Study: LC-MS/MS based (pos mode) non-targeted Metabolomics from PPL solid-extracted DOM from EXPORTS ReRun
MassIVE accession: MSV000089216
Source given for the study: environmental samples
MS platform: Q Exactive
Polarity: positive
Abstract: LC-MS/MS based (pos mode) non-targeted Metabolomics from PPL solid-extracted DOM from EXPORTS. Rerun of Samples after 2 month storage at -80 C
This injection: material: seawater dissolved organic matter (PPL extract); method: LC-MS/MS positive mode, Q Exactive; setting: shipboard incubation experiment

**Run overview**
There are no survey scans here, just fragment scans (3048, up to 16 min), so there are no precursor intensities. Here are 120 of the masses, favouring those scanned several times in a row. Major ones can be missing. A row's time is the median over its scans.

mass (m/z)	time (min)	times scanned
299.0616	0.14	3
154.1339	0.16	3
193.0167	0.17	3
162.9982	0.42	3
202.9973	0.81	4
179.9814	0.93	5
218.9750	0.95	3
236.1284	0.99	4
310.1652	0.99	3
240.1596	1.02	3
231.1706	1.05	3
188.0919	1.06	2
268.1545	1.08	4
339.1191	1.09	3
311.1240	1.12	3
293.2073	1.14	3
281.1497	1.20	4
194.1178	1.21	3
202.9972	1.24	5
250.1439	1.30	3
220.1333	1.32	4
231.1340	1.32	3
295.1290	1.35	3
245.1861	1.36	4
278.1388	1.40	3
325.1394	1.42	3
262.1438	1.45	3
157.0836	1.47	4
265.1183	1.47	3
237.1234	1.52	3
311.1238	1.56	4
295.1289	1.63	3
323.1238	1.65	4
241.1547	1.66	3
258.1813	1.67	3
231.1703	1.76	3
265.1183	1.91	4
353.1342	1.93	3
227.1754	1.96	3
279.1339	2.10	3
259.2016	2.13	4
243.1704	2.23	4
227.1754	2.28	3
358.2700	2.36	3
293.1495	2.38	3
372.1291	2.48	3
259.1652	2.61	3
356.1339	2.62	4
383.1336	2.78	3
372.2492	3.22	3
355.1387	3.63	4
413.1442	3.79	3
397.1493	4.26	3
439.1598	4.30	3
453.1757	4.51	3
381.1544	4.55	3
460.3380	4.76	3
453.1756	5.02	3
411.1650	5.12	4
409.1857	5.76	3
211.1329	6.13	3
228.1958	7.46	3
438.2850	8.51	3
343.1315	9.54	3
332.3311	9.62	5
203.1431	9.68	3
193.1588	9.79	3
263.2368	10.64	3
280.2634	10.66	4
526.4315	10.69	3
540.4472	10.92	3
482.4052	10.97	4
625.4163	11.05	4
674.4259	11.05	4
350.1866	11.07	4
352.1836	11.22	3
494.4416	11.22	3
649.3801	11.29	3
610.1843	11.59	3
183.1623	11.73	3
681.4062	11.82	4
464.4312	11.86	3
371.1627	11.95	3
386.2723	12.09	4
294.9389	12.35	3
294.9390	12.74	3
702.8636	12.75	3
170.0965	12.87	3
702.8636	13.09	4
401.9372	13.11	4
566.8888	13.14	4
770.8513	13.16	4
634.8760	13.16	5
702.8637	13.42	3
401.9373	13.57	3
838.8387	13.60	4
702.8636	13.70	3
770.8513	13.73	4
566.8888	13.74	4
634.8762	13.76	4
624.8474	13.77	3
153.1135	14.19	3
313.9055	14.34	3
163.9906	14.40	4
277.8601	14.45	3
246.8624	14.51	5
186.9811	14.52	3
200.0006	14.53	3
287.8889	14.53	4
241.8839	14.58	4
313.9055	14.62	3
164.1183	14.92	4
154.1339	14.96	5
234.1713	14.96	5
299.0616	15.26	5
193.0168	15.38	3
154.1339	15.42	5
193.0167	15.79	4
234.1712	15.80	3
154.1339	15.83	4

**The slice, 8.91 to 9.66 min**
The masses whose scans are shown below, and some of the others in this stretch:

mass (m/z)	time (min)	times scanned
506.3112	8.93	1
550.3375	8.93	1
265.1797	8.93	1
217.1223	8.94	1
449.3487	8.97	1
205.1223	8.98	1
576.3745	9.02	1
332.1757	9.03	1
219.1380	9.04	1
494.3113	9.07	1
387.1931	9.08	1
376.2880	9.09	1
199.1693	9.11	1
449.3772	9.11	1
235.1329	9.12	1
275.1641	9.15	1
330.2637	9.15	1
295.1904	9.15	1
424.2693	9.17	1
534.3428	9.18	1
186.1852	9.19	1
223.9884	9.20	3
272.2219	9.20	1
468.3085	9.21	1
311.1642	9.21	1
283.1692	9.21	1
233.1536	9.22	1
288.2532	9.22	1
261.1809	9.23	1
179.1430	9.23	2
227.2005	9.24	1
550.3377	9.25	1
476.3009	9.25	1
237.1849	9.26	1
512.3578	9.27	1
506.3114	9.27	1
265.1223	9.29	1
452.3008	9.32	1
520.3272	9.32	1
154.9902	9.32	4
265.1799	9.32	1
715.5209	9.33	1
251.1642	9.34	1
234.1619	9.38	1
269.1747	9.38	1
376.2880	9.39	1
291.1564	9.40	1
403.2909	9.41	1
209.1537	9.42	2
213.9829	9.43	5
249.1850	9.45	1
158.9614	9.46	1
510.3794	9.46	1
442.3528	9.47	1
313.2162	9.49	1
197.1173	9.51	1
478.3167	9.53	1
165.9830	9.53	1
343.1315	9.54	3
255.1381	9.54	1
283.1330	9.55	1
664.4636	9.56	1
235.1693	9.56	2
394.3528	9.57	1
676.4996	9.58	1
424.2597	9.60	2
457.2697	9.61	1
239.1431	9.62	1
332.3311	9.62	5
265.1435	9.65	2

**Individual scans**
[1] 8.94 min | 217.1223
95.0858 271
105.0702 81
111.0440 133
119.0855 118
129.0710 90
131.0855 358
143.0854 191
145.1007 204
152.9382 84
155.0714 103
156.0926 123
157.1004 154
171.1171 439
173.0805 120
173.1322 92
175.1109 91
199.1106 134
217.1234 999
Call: Ion formula C14H17O2+; adduct and structure open. This scan alone may not settle the call. Confidence 0.98.
Fragment ions: 217.1234 precursor | 173.1322 C13H17+ (CO2 lost) | 171.1171 C13H15+ (CH2O2 lost) | 145.1007 C11H13+ (C3H4O2 lost) | 143.0854 C11H11+ (C3H6O2 lost) | 131.0855 C10H11+ (C4H6O2 lost) | 129.0710 C10H9+ (C4H8O2 lost) | 119.0855 C9H11+ (C5H6O2 lost) | 111.0440 C6H7O2+ (C8H10 lost) | 105.0702 C8H9+ (C6H8O2 lost) | 95.0858 C7H11+ (C7H6O2 lost)

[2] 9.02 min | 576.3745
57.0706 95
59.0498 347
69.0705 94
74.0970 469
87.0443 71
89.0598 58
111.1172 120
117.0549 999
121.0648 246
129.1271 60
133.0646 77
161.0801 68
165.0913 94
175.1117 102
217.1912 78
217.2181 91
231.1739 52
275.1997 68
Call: Best ion formula, uncertain: C29H54NO10+. The call may need more than this one scan. Confidence 0.68.
Fragment ions: 175.1117 C12H15O+ | 165.0913 C10H13O2+ | 133.0646 C9H9O+ | 129.1271 C8H17O+ | 121.0648 C8H9O+ | 117.0549 C5H9O3+ | 111.1172 C8H15+ | 89.0598 C4H9O2+ | 87.0443 C4H7O2+ | 69.0705 C5H9+ | 59.0498 C3H7O+ | 57.0706 C4H9+

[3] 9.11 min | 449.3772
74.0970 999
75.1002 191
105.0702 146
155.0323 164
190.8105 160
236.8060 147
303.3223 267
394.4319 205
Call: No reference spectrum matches. Formula: undetermined. Low-mass fragments fit 105.0702 C8H9+, 74.0970 C4H12N+.

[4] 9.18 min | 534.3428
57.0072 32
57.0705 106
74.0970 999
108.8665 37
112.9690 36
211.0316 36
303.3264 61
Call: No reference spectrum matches. Tentative formulas, best first: C30H48NO7+, score 0.29. Low-mass fragments fit 74.0970 C4H12N+.

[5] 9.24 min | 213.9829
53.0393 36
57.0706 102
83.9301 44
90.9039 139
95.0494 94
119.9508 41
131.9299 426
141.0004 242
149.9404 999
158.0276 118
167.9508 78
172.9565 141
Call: Likely inorganic or metal-containing ion. This scan alone may not settle the call. Confidence 0.78.

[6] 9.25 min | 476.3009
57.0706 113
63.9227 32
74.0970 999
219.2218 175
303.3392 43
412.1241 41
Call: Best ion formula, uncertain: C27H42NO6+. This scan alone may not settle the call. Confidence 0.77.
Fragment ions: 57.0706 C4H9+

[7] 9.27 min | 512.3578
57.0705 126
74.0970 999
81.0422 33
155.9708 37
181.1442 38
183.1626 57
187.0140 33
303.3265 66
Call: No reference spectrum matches. Tentative formulas, best first: C28H50NO7+, score 0.42. Low-mass fragments fit 74.0970 C4H12N+, 57.0705 C4H9+.

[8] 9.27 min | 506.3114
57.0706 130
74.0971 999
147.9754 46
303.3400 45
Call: Best ion formula, uncertain: C28H44NO7+. Another ion of the same compound would help confirm this. Confidence 0.85.
Fragment ions: 74.0971 C4H12N+ | 57.0706 C4H9+

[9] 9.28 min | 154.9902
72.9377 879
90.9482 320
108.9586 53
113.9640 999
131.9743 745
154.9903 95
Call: Likely inorganic or metal-containing ion. Confidence 0.80.

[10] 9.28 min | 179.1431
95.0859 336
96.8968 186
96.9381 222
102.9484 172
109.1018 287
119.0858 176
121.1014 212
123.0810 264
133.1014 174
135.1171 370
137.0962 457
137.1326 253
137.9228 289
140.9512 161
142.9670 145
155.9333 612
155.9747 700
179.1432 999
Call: Ion C12H19O+, likely [M+H]+ of C12H18O; structure open.

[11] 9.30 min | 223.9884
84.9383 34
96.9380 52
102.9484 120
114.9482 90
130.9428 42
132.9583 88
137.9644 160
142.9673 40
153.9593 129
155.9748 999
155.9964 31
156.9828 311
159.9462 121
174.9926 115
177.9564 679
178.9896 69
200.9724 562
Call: Likely inorganic or metal-containing ion. Confidence 0.80.

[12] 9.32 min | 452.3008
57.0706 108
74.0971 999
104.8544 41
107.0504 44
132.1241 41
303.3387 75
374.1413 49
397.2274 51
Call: Best ion formula, uncertain: C25H42NO6+. Another ion of the same compound would help confirm this. Confidence 0.61.
Fragment ions: 107.0504 C7H7O+ | 74.0971 C4H12N+ | 57.0706 C4H9+

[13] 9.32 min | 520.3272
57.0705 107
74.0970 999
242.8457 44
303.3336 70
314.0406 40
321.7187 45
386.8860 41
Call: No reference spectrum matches. Tentative formulas, best first: C29H46NO7+, score 0.38. Low-mass fragments fit 74.0970 C4H12N+, 57.0705 C4H9+.

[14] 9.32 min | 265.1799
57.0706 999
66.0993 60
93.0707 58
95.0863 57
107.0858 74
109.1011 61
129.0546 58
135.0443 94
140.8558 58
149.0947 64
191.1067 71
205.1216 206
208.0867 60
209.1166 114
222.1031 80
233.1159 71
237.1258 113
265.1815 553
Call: Ion C16H25O3+, likely [M+H]+ of C16H24O3; structure open. Confidence 0.87.
Chance of each structure for C16H24O3 [M+H]+: 2-(3,5-ditert-butyl-4-hydroxyphenyl)acetic acid, CC(C)(C)c1cc(CC(=O)O)cc(C(C)(C)C)c1O, p=0.13 | 1-(3,5-ditert-butyl-4-hydroxyphenyl)-2-hydroxyethanone, CC(C)(C)c1cc(C(=O)CO)cc(C(C)(C)C)c1O (in silico), p=0.03 | something else, p=0.84
Fragment ions: 265.1815 precursor | 191.1067 C12H15O2+ (C4H10O lost) | 135.0443 C8H7O2+ (C8H18O lost) | 129.0546 C6H9O3+ (C10H16 lost) | 109.1011 C8H13+ (C8H12O3 lost) | 107.0858 C8H11+ (C8H14O3 lost) | 95.0863 C7H11+ (C9H14O3 lost) | 93.0707 C7H9+ (C9H16O3 lost) | 57.0706 C4H9+

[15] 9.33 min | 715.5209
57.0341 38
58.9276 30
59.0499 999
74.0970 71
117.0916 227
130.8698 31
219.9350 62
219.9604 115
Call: Likely PPG (12), CC(O)COC(C)COC(C)COC(C)COC(C)COC(C)COC(C)COC(C)COC(C)COC(C)COC(C)COC(C)CO (C36H74O13, [M+H]+). Confidence 0.87.
Chance of each structure for C36H74O13 [M+H]+: PPG (12), CC(O)COC(C)COC(C)COC(C)COC(C)COC(C)COC(C)COC(C)COC(C)COC(C)COC(C)COC(C)CO, p=0.87 | something else, p=0.13
Fragment ions: 117.0916 C6H13O2+ | 59.0499 C3H7O+

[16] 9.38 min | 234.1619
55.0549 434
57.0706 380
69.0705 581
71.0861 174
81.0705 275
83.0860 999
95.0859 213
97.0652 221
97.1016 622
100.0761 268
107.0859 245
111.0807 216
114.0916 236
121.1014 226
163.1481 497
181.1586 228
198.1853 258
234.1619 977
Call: Best ion formula, uncertain: C12H25ClNO+. Confidence 0.54.
Chance of each structure for C12H24ClNO [M+H]+: 12-chlorododecanamide, NC(=O)CCCCCCCCCCCCl, p=0.37 | something else, p=0.63
Fragment ions: 234.1619 precursor | 198.1853 C12H24NO+ (HCl lost) | 121.1014 C9H13+ | 114.0916 C6H12NO+ (C6H13Cl lost) | 111.0807 C7H11O+ | 107.0859 C8H11+ | 100.0761 C5H10NO+ (C7H15Cl lost) | 97.1016 C7H13+ (C5H12ClNO lost) | 97.0652 C6H9O+ | 95.0859 C7H11+ | 83.0860 C6H11+ (C6H14ClNO lost) | 81.0705 C6H9+ | 71.0861 C5H11+ (C7H14ClNO lost) | 69.0705 C5H9+ (C7H16ClNO lost) | 57.0706 C4H9+ (C8H16ClNO lost) | 55.0549 C4H7+ (C8H18ClNO lost)

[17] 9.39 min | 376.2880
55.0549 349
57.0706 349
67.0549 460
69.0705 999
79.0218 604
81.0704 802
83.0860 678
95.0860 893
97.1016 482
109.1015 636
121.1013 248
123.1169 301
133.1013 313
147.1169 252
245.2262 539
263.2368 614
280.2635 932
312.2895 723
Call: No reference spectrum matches. Tentative formulas, best first: C20H42NO3S+, score 0.44. Low-mass fragments fit 147.1169 C11H15+, 133.1013 C10H13+, 123.1169 C9H15+, 121.1013 C9H13+, 109.1015 C8H13+, 97.1016 C7H13+, 95.0860 C7H11+, 83.0860 C6H11+, 81.0704 C6H9+, 69.0705 C5H9+, 67.0549 C5H7+.

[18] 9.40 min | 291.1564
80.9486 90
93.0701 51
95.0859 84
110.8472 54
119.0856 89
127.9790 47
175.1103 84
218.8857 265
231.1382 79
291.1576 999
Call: Ion formula C15H24NaO4+; adduct and structure open. Another ion of the same compound would help confirm this.

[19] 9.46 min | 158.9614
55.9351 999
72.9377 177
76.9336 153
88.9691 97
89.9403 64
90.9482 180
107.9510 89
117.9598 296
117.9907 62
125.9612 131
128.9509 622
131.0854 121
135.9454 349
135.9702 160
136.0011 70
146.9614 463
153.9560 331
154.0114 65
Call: Likely salt cluster ion. Confidence 0.80.

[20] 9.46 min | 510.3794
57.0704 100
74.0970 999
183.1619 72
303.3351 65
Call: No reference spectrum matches. Tentative formulas, best first: C29H52NO6+, score 0.57. Under C29H52NO6+: assigned ions: 74.0970 C4H12N+, 57.0704 C4H9+.

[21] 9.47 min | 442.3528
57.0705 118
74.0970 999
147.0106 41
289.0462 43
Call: Best ion formula, uncertain: C25H48NO5+. Confidence 0.83.
Fragment ions: 74.0970 C4H12N+ | 57.0705 C4H9+

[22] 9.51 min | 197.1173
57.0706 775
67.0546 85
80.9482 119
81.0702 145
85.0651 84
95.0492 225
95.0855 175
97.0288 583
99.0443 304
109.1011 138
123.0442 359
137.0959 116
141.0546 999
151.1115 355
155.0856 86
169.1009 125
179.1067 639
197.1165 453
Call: Ion C11H17O3+, likely [M+H]+ of C11H16O3; structure open. Confidence 0.80.
Fragment ions: 197.1165 precursor | 179.1067 C11H15O2+ (H2O lost) | 151.1115 C10H15O+ (CH2O2 lost) | 141.0546 C7H9O3+ (C4H8 lost) | 137.0959 C9H13O+ (C2H4O2 lost) | 123.0442 C7H7O2+ (C4H10O lost) | 109.1011 C8H13+ (C3H4O3 lost) | 99.0443 C5H7O2+ (C6H10O lost) | 97.0288 C5H5O2+ (C6H12O lost) | 95.0855 C7H11+ (C4H6O3 lost) | 95.0492 C6H7O+ (C5H10O2 lost) | 85.0651 C5H9O+ (C6H8O2 lost) | 81.0702 C6H9+ (C5H8O3 lost) | 67.0546 C5H7+ (C6H10O3 lost) | 57.0706 C4H9+ (C7H8O3 lost)

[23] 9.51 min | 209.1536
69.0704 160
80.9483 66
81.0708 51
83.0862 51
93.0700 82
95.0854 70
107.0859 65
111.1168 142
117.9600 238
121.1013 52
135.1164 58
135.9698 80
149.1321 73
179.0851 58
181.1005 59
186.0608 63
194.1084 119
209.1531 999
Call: Ion formula C13H21O2+; adduct and structure open. Confidence 0.98.
Fragment ions: 209.1531 precursor | 149.1321 C11H17+ (C2H4O2 lost) | 135.1164 C10H15+ (C3H6O2 lost) | 121.1013 C9H13+ (C4H8O2 lost) | 111.1168 C8H15+ (C5H6O2 lost) | 107.0859 C8H11+ (C5H10O2 lost) | 95.0854 C7H11+ (C6H10O2 lost) | 93.0700 C7H9+ (C6H12O2 lost) | 83.0862 C6H11+ (C7H10O2 lost) | 81.0708 C6H9+ (C7H12O2 lost) | 69.0704 C5H9+ (C8H12O2 lost)

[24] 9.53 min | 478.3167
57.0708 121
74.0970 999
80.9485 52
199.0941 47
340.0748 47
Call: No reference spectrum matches. Tentative formulas, best first: C27H44NO6+, score 0.32. Low-mass fragments fit 74.0970 C4H12N+.

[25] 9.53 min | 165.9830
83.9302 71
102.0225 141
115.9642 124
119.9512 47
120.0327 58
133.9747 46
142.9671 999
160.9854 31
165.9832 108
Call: Likely inorganic or metal-containing ion. Confidence 0.80.

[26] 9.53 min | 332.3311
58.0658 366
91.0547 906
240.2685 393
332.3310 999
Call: Likely Benzyl-dimethyl-tetradecylammonium, CCCCCCCCCCCCCC[N+](C)(C)Cc1ccccc1 or a close isomer (C23H42N, [M]+). Confidence 0.81.
Fragment ions: 332.3310 precursor | 240.2685 C16H34N+ (C7H8 lost) | 91.0547 C7H7+ | 58.0658 C3H8N+

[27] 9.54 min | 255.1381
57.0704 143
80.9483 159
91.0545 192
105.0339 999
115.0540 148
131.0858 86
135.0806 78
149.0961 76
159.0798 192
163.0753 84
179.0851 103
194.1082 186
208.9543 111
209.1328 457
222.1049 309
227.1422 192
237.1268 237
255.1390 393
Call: Ion C17H19O2+, likely [M+H]+ of C17H18O2; structure open. Confidence 0.85.
Fragment ions: 255.1390 precursor | 222.1049 C16H14O+• | 209.1328 C16H17+ (CH2O2 lost) | 179.0851 C14H11+ (C3H8O2 lost) | 163.0753 C10H11O2+ (C7H8 lost) | 149.0961 C10H13O+ (C7H6O lost) | 135.0806 C9H11O+ (C8H8O lost) | 131.0858 C10H11+ (C7H8O2 lost) | 115.0540 C9H7+ (C8H12O2 lost) | 105.0339 C7H5O+ (C10H14O lost) | 91.0545 C7H7+ (C10H12O2 lost) | 57.0704 C4H9+ (C13H10O2 lost)

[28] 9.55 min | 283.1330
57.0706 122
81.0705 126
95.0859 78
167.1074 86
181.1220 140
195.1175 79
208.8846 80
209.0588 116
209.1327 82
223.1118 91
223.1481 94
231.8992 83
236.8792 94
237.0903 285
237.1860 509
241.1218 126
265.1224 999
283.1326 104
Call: Ion C18H19O3+, likely [M+H]+ of C18H18O3; structure open. Confidence 0.88.
Fragment ions: 283.1326 precursor | 265.1224 C18H17O2+ (H2O lost) | 223.1118 C16H15O+ (C2H4O2 lost) | 209.1327 C16H17+ (C2H2O3 lost) | 195.1175 C15H15+ (C3H4O3 lost) | 167.1074 C10H15O2+ (C8H4O lost) | 95.0859 C7H11+ (C11H8O3 lost) | 81.0705 C6H9+ | 57.0706 C4H9+

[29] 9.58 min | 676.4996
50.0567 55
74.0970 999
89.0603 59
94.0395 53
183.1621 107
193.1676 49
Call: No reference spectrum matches. Formula: undetermined. Low-mass fragments fit 89.0603 C4H9O2+, 74.0970 C4H12N+.

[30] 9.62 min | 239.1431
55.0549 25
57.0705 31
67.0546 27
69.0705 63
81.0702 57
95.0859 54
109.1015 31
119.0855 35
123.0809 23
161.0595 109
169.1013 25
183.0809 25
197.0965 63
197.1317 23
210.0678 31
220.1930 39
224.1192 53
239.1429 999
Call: Best ion formula, uncertain: C17H19O+. Confidence 0.85.
Fragment ions: 239.1429 precursor | 224.1192 C16H16O+• | 197.0965 C14H13O+ (C3H6 lost) | 183.0809 C13H11O+ (C4H8 lost) | 169.1013 C13H13+ (C4H6O lost) | 123.0809 C8H11O+ (C9H8 lost) | 119.0855 C9H11+ (C8H8O lost) | 109.1015 C8H13+ (C9H6O lost) | 95.0859 C7H11+ (C10H8O lost) | 81.0702 C6H9+ (C11H10O lost) | 69.0705 C5H9+ (C12H10O lost) | 67.0546 C5H7+ (C12H12O lost) | 57.0705 C4H9+ (C13H10O lost) | 55.0549 C4H7+ (C13H12O lost)

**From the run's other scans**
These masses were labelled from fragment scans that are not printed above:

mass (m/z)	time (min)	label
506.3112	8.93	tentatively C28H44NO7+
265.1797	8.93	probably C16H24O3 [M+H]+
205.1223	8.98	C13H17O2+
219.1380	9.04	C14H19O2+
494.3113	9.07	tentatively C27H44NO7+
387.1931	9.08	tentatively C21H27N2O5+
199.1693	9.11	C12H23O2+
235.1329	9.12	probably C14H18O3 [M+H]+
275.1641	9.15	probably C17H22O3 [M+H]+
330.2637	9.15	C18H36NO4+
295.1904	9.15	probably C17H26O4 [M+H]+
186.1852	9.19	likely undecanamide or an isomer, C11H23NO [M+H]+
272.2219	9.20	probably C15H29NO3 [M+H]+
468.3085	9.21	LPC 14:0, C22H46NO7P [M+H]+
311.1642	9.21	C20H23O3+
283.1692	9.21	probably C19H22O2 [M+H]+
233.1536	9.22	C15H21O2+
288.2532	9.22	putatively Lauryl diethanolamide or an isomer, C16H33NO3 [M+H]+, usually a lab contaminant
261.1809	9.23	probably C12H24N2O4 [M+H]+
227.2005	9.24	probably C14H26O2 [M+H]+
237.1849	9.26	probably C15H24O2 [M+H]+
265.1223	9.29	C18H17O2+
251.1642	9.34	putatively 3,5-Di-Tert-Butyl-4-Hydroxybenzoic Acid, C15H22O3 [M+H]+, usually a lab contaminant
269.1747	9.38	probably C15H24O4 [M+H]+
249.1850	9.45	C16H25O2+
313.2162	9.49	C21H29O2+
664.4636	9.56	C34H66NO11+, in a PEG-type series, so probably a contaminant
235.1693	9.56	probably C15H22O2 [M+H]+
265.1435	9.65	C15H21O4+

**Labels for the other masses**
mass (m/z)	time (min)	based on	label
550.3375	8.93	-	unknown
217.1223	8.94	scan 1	probably C14H17O2+
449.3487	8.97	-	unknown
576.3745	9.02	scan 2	tentatively C29H54NO10+
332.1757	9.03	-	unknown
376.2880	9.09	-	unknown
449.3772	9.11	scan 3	unknown
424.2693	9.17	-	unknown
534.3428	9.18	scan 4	unknown
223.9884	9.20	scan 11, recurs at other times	probably an inorganic or metal-containing ion (perhaps background, or a peak's tail)
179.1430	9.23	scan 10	probably C12H18O [M+H]+
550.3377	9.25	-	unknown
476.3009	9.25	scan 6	tentatively C27H42NO6+
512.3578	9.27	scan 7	unknown
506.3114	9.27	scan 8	tentatively C28H44NO7+
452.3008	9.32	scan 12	tentatively C25H42NO6+
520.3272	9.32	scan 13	unknown
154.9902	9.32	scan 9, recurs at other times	probably an inorganic or metal-containing ion (perhaps background, or a peak's tail)
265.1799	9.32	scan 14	probably C16H24O3 [M+H]+
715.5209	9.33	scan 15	likely PPG (12), C36H74O13 [M+H]+, usually a lab contaminant
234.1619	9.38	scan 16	tentatively C12H25ClNO+
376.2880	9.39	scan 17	unknown
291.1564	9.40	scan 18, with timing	probably [M+Na]+ of the molecule that gives 269.1747 (C15H24O4)
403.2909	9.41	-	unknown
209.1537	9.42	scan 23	C13H21O2+
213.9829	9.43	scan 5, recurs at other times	probably an inorganic or metal-containing ion (perhaps background, or a peak's tail)
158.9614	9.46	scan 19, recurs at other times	probably a salt cluster ion (perhaps background, or a peak's tail)
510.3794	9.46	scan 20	unknown
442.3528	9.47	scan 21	tentatively C25H48NO5+
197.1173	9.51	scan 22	probably C11H16O3 [M+H]+
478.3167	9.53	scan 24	unknown
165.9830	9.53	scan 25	probably an inorganic or metal-containing ion
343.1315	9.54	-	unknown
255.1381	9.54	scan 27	probably C17H18O2 [M+H]+
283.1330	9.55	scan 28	probably C18H18O3 [M+H]+
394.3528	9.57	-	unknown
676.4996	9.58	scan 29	unknown
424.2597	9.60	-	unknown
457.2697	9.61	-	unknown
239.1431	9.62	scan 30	tentatively C17H19O+
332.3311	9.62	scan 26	likely Benzyl-dimethyl-tetradecylammonium or an isomer, C23H42N [M]+, usually a lab contaminant

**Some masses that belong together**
- At 9.38 min, 2 masses probably come from one molecule, C15H24O4: 269.1747 [M+H]+ and 291.1564 [M+Na]+.